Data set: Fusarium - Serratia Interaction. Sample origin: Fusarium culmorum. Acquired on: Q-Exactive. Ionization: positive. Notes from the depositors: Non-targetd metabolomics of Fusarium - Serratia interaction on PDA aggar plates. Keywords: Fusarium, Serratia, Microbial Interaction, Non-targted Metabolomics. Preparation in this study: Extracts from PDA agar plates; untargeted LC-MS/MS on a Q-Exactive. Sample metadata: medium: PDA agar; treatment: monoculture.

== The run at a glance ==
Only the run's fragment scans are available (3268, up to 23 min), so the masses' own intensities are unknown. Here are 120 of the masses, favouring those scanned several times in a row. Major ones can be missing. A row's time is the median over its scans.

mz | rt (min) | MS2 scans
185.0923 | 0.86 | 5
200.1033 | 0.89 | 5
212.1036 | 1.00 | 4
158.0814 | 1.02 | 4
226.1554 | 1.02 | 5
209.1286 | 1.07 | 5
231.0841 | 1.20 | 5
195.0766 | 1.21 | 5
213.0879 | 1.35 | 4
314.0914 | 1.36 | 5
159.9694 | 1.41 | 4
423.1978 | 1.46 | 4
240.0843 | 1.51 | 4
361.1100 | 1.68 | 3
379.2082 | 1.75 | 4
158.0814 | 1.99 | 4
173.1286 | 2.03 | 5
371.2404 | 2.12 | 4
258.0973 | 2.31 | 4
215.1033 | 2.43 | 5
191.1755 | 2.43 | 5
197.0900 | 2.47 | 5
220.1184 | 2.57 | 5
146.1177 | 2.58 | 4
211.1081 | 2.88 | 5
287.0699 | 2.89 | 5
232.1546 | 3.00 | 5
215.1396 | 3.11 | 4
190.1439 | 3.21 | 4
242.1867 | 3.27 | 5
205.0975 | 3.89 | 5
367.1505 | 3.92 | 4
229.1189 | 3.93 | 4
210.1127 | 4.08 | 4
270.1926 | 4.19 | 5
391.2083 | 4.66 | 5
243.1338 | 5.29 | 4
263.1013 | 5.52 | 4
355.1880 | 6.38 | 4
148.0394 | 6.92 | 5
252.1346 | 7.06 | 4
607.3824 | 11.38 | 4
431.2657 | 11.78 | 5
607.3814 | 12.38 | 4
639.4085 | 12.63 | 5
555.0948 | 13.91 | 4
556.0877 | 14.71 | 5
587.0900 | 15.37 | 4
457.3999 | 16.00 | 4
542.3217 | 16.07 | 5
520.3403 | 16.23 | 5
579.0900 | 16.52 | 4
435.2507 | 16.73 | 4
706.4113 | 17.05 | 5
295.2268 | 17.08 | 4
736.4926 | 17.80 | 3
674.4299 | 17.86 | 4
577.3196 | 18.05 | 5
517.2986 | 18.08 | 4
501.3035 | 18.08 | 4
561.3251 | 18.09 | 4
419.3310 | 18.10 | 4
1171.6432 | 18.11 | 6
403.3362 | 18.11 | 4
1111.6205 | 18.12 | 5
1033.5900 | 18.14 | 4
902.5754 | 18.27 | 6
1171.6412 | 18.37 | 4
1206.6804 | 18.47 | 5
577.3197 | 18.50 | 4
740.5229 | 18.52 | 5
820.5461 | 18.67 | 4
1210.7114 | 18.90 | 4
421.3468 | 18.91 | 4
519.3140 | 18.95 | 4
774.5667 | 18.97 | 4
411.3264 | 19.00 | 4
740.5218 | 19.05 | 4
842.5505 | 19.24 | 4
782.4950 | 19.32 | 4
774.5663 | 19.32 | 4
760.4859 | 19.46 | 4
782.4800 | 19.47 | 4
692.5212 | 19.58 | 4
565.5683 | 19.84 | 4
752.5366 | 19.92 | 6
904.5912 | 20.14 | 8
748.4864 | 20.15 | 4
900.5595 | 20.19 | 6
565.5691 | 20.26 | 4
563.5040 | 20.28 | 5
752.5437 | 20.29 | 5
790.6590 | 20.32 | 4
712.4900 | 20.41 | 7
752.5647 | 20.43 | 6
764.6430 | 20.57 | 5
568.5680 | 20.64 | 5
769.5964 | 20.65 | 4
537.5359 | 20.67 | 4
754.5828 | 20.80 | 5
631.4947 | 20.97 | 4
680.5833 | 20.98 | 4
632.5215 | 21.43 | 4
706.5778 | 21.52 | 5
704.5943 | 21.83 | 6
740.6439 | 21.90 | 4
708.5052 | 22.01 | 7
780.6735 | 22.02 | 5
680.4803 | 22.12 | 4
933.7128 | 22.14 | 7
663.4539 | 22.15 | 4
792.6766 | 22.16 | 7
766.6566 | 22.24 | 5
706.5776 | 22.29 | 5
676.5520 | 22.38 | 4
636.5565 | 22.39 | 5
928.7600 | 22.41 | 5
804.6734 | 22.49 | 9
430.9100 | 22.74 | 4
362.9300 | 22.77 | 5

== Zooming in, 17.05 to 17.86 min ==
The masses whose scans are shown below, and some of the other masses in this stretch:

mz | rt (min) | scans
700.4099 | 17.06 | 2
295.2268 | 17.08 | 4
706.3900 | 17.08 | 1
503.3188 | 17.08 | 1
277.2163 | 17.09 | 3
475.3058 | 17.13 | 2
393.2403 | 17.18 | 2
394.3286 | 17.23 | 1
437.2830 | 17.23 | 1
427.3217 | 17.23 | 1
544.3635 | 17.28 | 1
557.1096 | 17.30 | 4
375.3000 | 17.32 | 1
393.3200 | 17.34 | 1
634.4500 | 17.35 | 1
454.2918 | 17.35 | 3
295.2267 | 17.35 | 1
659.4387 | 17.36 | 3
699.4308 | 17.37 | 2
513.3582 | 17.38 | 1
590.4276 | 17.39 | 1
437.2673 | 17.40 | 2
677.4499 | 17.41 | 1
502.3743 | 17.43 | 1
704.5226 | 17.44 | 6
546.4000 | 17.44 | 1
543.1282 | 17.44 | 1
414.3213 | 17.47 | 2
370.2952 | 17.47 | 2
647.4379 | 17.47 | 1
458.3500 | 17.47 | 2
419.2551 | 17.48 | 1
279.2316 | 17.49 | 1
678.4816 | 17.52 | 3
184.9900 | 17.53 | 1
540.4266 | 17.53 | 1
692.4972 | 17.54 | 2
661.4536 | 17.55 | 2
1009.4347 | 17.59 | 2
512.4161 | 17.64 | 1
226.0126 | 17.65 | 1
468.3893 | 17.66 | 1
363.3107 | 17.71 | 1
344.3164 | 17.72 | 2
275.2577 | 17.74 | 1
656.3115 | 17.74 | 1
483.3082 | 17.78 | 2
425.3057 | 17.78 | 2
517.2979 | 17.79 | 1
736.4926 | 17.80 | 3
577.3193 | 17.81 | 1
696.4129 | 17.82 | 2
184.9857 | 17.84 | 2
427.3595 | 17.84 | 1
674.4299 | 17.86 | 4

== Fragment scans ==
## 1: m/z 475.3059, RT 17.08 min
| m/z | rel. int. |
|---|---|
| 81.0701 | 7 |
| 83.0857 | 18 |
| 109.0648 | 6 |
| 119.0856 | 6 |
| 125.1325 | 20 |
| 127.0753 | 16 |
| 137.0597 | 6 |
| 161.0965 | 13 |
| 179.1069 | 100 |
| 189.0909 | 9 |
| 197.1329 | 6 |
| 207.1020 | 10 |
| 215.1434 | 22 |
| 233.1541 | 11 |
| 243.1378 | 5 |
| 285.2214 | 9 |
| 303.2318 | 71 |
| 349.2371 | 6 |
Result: The ion is C28H43O6+. Estimated probability 0.94.
Peak formulas, by exact mass: 81.0701 C6H9+ | 83.0857 C6H11+ | 109.0648 C7H9O+ | 119.0856 C9H11+ | 125.1325 C9H17+ | 127.0753 C7H11O2+ | 137.0597 C8H9O2+ | 161.0965 C11H13O+ | 179.1069 C11H15O2+ | 189.0909 C12H13O2+ | 197.1329 C15H17+ | 207.1020 C12H15O3+ | 215.1434 C15H19O+ | 233.1541 C15H21O2+ | 243.1378 C16H19O2+ | 285.2214 C20H29O+ | 303.2318 C20H31O2+ | 349.2371 C21H33O4+

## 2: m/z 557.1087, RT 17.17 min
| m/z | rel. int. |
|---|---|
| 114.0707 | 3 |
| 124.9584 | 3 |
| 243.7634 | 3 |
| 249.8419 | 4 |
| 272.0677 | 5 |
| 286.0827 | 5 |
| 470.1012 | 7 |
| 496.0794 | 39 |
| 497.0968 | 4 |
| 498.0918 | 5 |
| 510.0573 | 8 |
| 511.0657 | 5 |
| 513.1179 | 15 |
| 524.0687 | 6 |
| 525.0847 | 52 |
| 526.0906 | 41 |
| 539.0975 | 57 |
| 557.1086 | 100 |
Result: The ion is C30H21O11+. Estimated probability 0.91.
Peak formulas, by exact mass: 470.1012 C27H18O8+• | 496.0794 C28H16O9+• | 511.0657 C28H15O10+ | 513.1179 C29H21O9+ | 526.0906 C29H18O10+• | 539.0975 C30H19O10+ | 557.1086 C30H21O11+ precursor

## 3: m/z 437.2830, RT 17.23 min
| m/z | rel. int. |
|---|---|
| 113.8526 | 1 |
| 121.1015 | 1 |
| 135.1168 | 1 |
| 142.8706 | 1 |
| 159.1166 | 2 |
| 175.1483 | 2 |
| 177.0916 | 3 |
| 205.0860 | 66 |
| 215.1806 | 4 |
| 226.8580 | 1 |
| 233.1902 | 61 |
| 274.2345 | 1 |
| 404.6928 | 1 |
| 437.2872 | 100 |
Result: Formula candidates: C25H42O4P+ 0.75; C24H41N2O3S+ 0.15. If right, neutral C25H41O4P, [M+H]+. Under C25H42O4P+: assigned product ions: 233.1902 C16H25O+, 215.1806 C16H23+.

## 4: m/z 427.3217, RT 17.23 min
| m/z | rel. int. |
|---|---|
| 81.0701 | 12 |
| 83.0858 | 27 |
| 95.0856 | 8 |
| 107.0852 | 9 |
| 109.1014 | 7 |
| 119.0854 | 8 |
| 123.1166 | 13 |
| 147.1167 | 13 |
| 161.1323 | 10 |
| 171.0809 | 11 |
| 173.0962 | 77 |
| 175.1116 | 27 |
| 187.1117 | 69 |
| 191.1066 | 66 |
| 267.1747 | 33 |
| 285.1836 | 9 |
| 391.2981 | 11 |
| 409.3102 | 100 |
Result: The ion is C28H43O3+. Estimated probability 1.00.
Peak formulas, by exact mass: 81.0701 C6H9+ | 83.0858 C6H11+ | 95.0856 C7H11+ | 107.0852 C8H11+ | 109.1014 C8H13+ | 119.0854 C9H11+ | 123.1166 C9H15+ | 147.1167 C11H15+ | 161.1323 C12H17+ | 171.0809 C12H11O+ | 173.0962 C12H13O+ | 175.1116 C12H15O+ | 187.1117 C13H15O+ | 191.1066 C12H15O2+ | 267.1747 C19H23O+ | 391.2981 C28H39O+ | 409.3102 C28H41O2+

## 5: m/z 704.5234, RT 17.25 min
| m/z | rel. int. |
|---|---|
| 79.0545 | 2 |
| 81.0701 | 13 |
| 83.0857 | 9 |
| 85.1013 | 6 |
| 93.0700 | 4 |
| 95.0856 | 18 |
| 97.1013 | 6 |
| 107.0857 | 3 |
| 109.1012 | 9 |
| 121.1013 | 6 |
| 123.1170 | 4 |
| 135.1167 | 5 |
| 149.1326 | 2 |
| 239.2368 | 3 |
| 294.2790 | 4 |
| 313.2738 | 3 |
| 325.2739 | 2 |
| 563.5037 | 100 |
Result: [M+H]+ of PE 33:1, C38H74NO8P (rule-based lipid annotation).
Peak formulas, by exact mass: 81.0701 C6H9+ | 83.0857 C6H11+ | 85.1013 C6H13+ | 95.0856 C7H11+ | 97.1013 C7H13+ | 109.1012 C8H13+ | 121.1013 C9H13+ | 135.1167 C10H15+ | 294.2790 C19H36NO+ | 563.5037 C36H67O4+

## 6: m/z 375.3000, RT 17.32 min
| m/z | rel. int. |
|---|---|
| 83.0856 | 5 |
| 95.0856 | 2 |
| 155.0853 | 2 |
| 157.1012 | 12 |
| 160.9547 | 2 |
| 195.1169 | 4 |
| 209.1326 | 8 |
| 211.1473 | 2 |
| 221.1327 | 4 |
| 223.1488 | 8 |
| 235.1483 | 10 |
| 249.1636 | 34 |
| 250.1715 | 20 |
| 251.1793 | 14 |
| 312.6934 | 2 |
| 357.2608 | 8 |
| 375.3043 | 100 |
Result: Small ions: 157.1012 C12H13+, 155.0853 C12H11+, 95.0856 C7H11+, 83.0856 C6H11+.

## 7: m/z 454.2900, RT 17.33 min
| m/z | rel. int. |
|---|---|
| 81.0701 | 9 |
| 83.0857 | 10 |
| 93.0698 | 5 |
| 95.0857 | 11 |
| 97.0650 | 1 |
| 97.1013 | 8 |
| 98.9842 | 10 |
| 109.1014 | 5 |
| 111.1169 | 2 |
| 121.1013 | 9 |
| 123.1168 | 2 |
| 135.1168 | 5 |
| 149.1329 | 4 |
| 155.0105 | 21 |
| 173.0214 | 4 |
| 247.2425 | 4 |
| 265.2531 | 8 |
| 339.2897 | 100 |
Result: The ion is C21H45NO7P+.

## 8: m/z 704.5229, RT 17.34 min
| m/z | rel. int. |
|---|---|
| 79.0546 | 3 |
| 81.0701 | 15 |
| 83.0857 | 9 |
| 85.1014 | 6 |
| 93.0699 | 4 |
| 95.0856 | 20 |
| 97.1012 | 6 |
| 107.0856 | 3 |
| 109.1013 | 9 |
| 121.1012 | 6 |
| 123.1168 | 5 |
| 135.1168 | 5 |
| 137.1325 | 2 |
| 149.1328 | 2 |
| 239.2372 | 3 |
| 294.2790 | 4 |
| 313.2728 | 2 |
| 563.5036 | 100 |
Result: [M+H]+ of PE 33:1, C38H74NO8P (rule-based lipid annotation).
Peak formulas, by exact mass: 81.0701 C6H9+ | 83.0857 C6H11+ | 85.1014 C6H13+ | 95.0856 C7H11+ | 97.1012 C7H13+ | 109.1013 C8H13+ | 121.1012 C9H13+ | 123.1168 C9H15+ | 135.1168 C10H15+ | 294.2790 C19H36NO+ | 563.5036 C36H67O4+

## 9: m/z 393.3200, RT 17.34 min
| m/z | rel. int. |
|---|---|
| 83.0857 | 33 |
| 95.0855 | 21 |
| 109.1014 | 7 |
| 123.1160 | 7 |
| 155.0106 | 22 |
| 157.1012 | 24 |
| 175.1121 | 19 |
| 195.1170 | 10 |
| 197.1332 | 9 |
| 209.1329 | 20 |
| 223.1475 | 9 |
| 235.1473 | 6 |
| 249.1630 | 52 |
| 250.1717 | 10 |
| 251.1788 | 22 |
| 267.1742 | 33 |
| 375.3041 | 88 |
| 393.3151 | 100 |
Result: Small ions: 157.1012 C12H13+, 109.1014 C8H13+, 95.0855 C7H11+, 83.0857 C6H11+.

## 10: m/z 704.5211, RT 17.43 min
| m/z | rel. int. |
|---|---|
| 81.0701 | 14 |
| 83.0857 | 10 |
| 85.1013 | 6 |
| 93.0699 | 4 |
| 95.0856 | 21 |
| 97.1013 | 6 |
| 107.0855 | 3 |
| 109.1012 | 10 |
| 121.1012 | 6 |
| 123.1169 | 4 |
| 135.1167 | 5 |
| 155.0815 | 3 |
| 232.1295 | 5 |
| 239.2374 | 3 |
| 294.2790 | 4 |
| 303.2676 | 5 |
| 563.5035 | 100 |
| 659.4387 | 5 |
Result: Fragments are those of a phosphatidylethanolamine. Mass fits PE 33:1, C38H74NO8P, as [M+H]+.
Peak formulas, by exact mass: 81.0701 C6H9+ | 83.0857 C6H11+ | 85.1013 C6H13+ | 95.0856 C7H11+ | 97.1013 C7H13+ | 109.1012 C8H13+ | 121.1012 C9H13+ | 123.1169 C9H15+ | 135.1167 C10H15+ | 294.2790 C19H36NO+ | 303.2676 C21H35O+ | 563.5035 C36H67O4+

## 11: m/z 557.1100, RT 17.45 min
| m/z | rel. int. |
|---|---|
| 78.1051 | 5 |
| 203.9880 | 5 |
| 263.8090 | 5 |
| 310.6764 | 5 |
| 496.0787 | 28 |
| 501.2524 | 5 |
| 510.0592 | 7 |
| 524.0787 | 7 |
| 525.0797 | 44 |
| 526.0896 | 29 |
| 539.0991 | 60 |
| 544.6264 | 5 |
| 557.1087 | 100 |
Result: The ion is C30H21O11+. Estimated probability 0.91.
Peak formulas, by exact mass: 496.0787 C28H16O9+• | 525.0797 C29H17O10+ | 526.0896 C29H18O10+• | 539.0991 C30H19O10+ | 557.1087 C30H21O11+ precursor

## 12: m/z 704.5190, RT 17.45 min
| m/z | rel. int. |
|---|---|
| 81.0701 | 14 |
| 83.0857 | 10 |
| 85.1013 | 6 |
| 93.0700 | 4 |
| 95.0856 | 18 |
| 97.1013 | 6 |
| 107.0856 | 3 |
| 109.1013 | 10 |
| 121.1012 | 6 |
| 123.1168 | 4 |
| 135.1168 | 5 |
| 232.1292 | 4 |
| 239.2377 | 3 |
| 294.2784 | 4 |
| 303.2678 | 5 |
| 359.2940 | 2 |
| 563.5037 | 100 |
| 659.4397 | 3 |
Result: Fragments are those of a phosphatidylethanolamine. Mass fits PE 33:1, C38H74NO8P, as [M+H]+.
Peak formulas, by exact mass: 81.0701 C6H9+ | 83.0857 C6H11+ | 85.1013 C6H13+ | 95.0856 C7H11+ | 97.1013 C7H13+ | 109.1013 C8H13+ | 121.1012 C9H13+ | 135.1168 C10H15+ | 294.2784 C19H36NO+ | 303.2678 C21H35O+ | 563.5037 C36H67O4+

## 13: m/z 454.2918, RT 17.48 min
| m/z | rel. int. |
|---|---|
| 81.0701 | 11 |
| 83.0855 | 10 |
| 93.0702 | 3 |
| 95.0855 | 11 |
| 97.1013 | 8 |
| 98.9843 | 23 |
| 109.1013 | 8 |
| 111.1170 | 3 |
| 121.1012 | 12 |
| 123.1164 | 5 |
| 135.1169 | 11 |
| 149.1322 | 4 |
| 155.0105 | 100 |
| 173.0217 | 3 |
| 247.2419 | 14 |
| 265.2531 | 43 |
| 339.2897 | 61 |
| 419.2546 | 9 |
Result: Ion C21H45NO7P+, likely [M+NH4]+ of C21H41O7P; structure open. Estimated probability 0.94. Likely class: Glycerophospholipids.
Peak formulas, by exact mass: 81.0701 C6H9+ | 83.0855 C6H11+ | 95.0855 C7H11+ | 97.1013 C7H13+ | 98.9843 H4O4P+ | 109.1013 C8H13+ | 121.1012 C9H13+ | 123.1164 C9H15+ | 135.1169 C10H15+ | 155.0105 C3H8O5P+ | 247.2419 C18H31+ | 265.2531 C18H33O+ | 419.2546 C21H40O6P+

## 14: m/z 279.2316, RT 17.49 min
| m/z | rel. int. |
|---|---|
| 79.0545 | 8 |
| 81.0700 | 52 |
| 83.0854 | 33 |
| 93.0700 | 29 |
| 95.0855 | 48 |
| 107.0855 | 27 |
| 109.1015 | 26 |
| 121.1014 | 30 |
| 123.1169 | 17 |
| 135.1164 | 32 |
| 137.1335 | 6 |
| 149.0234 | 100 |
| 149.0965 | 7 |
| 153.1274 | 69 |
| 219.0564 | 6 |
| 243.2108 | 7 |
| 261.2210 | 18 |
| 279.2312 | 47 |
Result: The ion is C18H31O2+. Estimated probability 1.00. Likely class: Fatty Acyls.
Peak formulas, by exact mass: 79.0545 C6H7+ | 81.0700 C6H9+ | 83.0854 C6H11+ | 93.0700 C7H9+ | 95.0855 C7H11+ | 107.0855 C8H11+ | 109.1015 C8H13+ | 121.1014 C9H13+ | 123.1169 C9H15+ | 135.1164 C10H15+ | 137.1335 C10H17+ | 149.0965 C10H13O+ | 153.1274 C10H17O+ | 243.2108 C18H27+ | 261.2210 C18H29O+ | 279.2312 C18H31O2+ precursor

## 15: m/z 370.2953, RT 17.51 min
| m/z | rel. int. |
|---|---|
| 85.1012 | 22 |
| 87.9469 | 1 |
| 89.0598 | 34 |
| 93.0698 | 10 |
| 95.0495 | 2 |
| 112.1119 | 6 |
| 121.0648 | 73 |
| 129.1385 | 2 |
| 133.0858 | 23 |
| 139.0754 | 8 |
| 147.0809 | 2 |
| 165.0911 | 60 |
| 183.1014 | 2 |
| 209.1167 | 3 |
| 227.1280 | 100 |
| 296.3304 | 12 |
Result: The ion is C21H40NO4+. Estimated probability 1.00. Likely class: Phenol ethers.
Peak formulas, by exact mass: 85.1012 C6H13+ | 93.0698 C7H9+ | 121.0648 C8H9O+ | 139.0754 C8H11O2+ | 165.0911 C10H13O2+ | 227.1280 C12H19O4+

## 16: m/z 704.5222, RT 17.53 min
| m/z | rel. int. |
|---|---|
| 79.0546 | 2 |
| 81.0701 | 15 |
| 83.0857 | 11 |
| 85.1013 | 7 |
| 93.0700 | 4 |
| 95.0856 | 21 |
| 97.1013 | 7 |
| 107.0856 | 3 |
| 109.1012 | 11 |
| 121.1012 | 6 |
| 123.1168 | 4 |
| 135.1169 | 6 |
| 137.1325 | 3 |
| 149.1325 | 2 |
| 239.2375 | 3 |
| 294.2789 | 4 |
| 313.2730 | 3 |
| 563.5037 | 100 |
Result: Lipid: PE 33:1 (C38H74NO8P, [M+H]+).
Peak formulas, by exact mass: 81.0701 C6H9+ | 83.0857 C6H11+ | 85.1013 C6H13+ | 93.0700 C7H9+ | 95.0856 C7H11+ | 97.1013 C7H13+ | 109.1012 C8H13+ | 121.1012 C9H13+ | 135.1169 C10H15+ | 294.2789 C19H36NO+ | 563.5037 C36H67O4+

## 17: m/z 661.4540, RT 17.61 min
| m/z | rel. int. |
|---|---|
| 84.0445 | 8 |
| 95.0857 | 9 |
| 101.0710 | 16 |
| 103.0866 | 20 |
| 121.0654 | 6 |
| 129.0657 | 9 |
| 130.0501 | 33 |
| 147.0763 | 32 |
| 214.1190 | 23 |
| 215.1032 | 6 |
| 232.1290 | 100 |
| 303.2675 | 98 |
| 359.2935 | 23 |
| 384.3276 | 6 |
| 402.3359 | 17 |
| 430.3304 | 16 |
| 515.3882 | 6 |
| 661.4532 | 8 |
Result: Ion C36H61N4O7+, likely [M+H]+ of C36H60N4O7; structure open. Estimated probability 0.92. Likely class: Peptidomimetics.
Peak formulas, by exact mass: 84.0445 C4H6NO+ | 95.0857 C7H11+ | 101.0710 C4H9N2O+ | 103.0866 C4H11N2O+ | 121.0654 C8H9O+ | 129.0657 C5H9N2O2+ | 130.0501 C5H8NO3+ | 147.0763 C5H11N2O3+ | 214.1190 C9H16N3O3+ | 215.1032 C9H15N2O4+ | 232.1290 C9H18N3O4+ | 303.2675 C21H35O+ | 384.3276 C26H42NO+ | 402.3359 C26H44NO2+ | 661.4532 C36H61N4O7+ precursor
Ranked candidates for C36H60N4O7 [M+H]+: CCCCCCC(C)CCC=C(C)C=CC(=O)C(C)CCC1OC(=O)C(CCC(N)=O)NC(=O)C(C)CNC(=O)C(C)NC(=O)C1C (in silico), p=0.13 | C=C1NC(=O)C(C)C(CCC(C)C(=O)C=CC(C)CCC(C)CCCCCCC)OC(=O)C(CCC(N)=O)NC(=O)C(C)CNC1=O (in silico), p=0.03 | not listed, p=0.84

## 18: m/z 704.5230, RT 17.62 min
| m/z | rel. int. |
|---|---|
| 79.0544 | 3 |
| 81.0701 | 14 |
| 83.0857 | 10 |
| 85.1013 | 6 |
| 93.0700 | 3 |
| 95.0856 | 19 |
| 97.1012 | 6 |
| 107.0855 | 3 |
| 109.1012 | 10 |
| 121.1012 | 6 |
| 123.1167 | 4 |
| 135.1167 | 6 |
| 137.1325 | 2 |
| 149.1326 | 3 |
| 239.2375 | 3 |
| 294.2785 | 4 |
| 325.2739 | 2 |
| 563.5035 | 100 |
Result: phosphatidylethanolamine; PE 33:1; C38H74NO8P; [M+H]+. Sum composition; the individual chains are not resolved.
Peak formulas, by exact mass: 81.0701 C6H9+ | 83.0857 C6H11+ | 85.1013 C6H13+ | 95.0856 C7H11+ | 97.1012 C7H13+ | 109.1012 C8H13+ | 121.1012 C9H13+ | 135.1167 C10H15+ | 294.2785 C19H36NO+ | 563.5035 C36H67O4+

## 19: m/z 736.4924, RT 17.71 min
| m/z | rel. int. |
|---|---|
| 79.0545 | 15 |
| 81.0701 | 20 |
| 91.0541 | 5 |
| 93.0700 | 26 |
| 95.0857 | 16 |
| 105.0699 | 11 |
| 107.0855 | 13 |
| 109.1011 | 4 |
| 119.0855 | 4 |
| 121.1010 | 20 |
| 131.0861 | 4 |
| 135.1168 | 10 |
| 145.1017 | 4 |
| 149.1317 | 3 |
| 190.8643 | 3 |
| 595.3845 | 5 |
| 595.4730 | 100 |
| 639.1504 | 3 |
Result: Fragments are those of a phosphatidylethanolamine. Mass fits PE 36:6, C41H70NO8P, as [M+H]+.
Peak formulas, by exact mass: 79.0545 C6H7+ | 81.0701 C6H9+ | 91.0541 C7H7+ | 93.0700 C7H9+ | 95.0857 C7H11+ | 105.0699 C8H9+ | 107.0855 C8H11+ | 121.1010 C9H13+ | 131.0861 C10H11+ | 135.1168 C10H15+ | 595.4730 C39H63O4+

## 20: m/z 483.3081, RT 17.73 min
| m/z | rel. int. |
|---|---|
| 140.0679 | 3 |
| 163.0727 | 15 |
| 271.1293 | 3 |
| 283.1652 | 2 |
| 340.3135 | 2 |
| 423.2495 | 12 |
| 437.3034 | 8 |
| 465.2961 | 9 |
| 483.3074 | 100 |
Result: Ion C28H44NaO5+, likely [M+Na]+ of C28H44O5; structure open. Estimated probability 0.79.
Peak formulas, by exact mass: 163.0727 C8H12NaO2+ | 271.1293 C15H20NaO3+ | 340.3135 C25H40+• | 423.2495 C25H36NaO4+ | 437.3034 C27H42NaO3+ | 465.2961 C28H42NaO4+ | 483.3074 C28H44NaO5+ precursor

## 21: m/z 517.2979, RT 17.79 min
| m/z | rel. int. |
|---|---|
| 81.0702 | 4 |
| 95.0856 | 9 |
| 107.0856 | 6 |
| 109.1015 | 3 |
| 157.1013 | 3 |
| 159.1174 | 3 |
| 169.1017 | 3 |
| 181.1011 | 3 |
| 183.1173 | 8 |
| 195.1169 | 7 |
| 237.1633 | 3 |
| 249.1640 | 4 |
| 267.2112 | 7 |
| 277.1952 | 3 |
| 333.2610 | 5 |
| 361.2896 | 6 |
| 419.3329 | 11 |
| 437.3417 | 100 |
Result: Formula candidates: C30H45O5S+ 0.68. Under C30H45O5S+: assigned product ions: 437.3417 C30H45O2+, 419.3329 C30H43O+, 361.2896 C27H37+, 333.2610 C22H37S+, 267.2112 C20H27+, 195.1169 C15H15+, 183.1173 C14H15+, 107.0856 C8H11+, 95.0856 C7H11+. Neutral losses: SO3 to 437.3417.

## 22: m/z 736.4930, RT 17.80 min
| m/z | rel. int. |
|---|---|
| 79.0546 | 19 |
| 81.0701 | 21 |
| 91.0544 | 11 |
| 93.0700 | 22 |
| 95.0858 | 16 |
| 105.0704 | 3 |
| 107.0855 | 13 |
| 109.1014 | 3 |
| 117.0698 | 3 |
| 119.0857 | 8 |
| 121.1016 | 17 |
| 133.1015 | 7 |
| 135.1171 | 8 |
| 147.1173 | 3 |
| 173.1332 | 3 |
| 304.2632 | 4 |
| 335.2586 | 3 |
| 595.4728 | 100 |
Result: phosphatidylethanolamine; PE 36:6; C41H70NO8P; [M+H]+. Only the total of carbons and double bonds is known.
Peak formulas, by exact mass: 79.0546 C6H7+ | 81.0701 C6H9+ | 91.0544 C7H7+ | 93.0700 C7H9+ | 95.0858 C7H11+ | 107.0855 C8H11+ | 119.0857 C9H11+ | 121.1016 C9H13+ | 133.1015 C10H13+ | 135.1171 C10H15+ | 304.2632 C20H34NO+ | 595.4728 C39H63O4+

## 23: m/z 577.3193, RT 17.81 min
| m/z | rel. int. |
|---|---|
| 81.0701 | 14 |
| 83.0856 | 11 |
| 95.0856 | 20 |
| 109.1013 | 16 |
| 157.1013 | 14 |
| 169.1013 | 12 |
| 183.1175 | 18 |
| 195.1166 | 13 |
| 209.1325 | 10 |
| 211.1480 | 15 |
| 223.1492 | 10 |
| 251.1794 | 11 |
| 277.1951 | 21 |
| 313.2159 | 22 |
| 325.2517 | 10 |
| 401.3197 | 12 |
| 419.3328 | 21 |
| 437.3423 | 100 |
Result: Formula candidates: C35H45O7+ 0.13. Small ions: 169.1013 C13H13+, 157.1013 C12H13+, 109.1013 C8H13+, 95.0856 C7H11+, 83.0856 C6H11+, 81.0701 C6H9+.

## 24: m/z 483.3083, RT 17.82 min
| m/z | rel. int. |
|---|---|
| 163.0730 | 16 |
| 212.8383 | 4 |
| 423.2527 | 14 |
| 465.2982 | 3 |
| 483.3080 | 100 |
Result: Ion C28H44NaO5+, likely [M+Na]+ of C28H44O5; structure open. A better scan would help confirm this. Estimated probability 0.75.
Peak formulas, by exact mass: 163.0730 C8H12NaO2+ | 423.2527 C25H36NaO4+ | 465.2982 C28H42NaO4+ | 483.3080 C28H44NaO5+ precursor

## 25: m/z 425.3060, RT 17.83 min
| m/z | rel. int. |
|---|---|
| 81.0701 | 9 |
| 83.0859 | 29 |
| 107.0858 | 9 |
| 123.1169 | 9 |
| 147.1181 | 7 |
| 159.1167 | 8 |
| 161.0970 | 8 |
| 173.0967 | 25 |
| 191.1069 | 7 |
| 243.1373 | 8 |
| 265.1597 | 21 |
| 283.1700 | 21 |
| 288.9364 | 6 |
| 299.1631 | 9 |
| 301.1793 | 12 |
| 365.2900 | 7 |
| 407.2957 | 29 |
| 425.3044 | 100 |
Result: Best ion formula, uncertain: C28H41O3+. Estimated probability 0.83. Likely class: Steroids and steroid derivatives.
Peak formulas, by exact mass: 81.0701 C6H9+ | 83.0859 C6H11+ | 107.0858 C8H11+ | 123.1169 C9H15+ | 159.1167 C12H15+ | 161.0970 C11H13O+ | 173.0967 C12H13O+ | 191.1069 C12H15O2+ | 243.1373 C16H19O2+ | 265.1597 C19H21O+ | 283.1700 C19H23O2+ | 299.1631 C19H23O3+ | 301.1793 C19H25O3+ | 407.2957 C28H39O2+ | 425.3044 C28H41O3+ precursor

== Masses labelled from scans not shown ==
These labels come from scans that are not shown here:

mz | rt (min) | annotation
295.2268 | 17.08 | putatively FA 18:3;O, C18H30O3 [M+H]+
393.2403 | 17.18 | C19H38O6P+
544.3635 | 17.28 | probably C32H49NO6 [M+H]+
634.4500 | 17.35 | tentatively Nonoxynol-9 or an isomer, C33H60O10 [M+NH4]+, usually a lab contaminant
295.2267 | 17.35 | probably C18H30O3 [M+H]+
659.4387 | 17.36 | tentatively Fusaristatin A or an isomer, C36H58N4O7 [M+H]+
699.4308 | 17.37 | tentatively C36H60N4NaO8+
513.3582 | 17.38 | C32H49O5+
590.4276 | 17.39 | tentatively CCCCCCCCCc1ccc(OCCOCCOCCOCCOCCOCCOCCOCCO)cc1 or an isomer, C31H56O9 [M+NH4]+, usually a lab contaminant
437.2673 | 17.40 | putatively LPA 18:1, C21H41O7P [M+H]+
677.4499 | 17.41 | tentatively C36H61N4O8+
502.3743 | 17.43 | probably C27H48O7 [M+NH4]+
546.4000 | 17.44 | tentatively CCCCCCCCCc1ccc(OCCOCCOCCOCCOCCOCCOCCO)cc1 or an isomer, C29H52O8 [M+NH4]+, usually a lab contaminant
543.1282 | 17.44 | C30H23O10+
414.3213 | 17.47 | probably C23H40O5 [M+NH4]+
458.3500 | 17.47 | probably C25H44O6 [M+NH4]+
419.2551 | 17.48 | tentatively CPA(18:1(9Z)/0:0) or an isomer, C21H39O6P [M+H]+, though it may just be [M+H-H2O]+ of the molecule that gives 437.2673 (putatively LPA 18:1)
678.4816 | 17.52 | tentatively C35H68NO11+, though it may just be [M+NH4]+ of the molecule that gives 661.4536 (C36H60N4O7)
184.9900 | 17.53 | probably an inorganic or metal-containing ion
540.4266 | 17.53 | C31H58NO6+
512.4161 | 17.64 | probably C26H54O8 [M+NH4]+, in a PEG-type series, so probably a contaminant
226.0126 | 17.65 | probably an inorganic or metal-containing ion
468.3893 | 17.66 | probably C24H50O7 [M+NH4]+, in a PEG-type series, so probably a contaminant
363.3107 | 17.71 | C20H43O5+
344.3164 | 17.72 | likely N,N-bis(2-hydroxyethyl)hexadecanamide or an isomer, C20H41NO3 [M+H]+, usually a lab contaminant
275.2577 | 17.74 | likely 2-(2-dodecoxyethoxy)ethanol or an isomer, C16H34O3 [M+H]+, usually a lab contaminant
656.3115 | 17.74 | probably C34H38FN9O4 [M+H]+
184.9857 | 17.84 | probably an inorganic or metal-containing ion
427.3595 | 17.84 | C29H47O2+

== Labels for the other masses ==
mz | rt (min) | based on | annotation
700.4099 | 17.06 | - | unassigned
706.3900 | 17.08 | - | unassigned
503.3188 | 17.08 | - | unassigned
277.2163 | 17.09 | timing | probably [M+H-H2O]+ of the molecule that gives 295.2268 (putatively FA 18:3;O)
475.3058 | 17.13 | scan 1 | C28H43O6+
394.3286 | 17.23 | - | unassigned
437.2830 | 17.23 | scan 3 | unassigned
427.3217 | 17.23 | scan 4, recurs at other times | C28H43O3+ (perhaps background, or a peak's tail)
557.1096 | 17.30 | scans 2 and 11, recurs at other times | C30H21O11+ (perhaps background, or a peak's tail)
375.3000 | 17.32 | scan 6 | unassigned
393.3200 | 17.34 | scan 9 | unassigned
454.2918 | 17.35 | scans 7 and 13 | probably C21H41O7P [M+NH4]+
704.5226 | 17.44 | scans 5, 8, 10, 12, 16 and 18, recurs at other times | PE 33:1, C38H74NO8P [M+H]+ (perhaps background, or a peak's tail)
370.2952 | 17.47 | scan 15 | C21H40NO4+
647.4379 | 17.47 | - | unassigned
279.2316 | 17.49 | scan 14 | C18H31O2+
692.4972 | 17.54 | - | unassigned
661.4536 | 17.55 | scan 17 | probably C36H60N4O7 [M+H]+
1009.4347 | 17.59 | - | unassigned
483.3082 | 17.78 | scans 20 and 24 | probably C28H44O5 [M+Na]+
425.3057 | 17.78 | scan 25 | tentatively C28H41O3+
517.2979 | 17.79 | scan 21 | unassigned
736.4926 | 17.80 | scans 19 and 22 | PE 36:6, C41H70NO8P [M+H]+
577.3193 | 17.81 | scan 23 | unassigned
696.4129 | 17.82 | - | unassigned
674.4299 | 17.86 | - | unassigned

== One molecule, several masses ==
- At 17.08 min, 2 masses probably come from one molecule, putatively FA 18:3;O (C18H30O3): 295.2268 [M+H]+ and 277.2163 [M+H-H2O]+.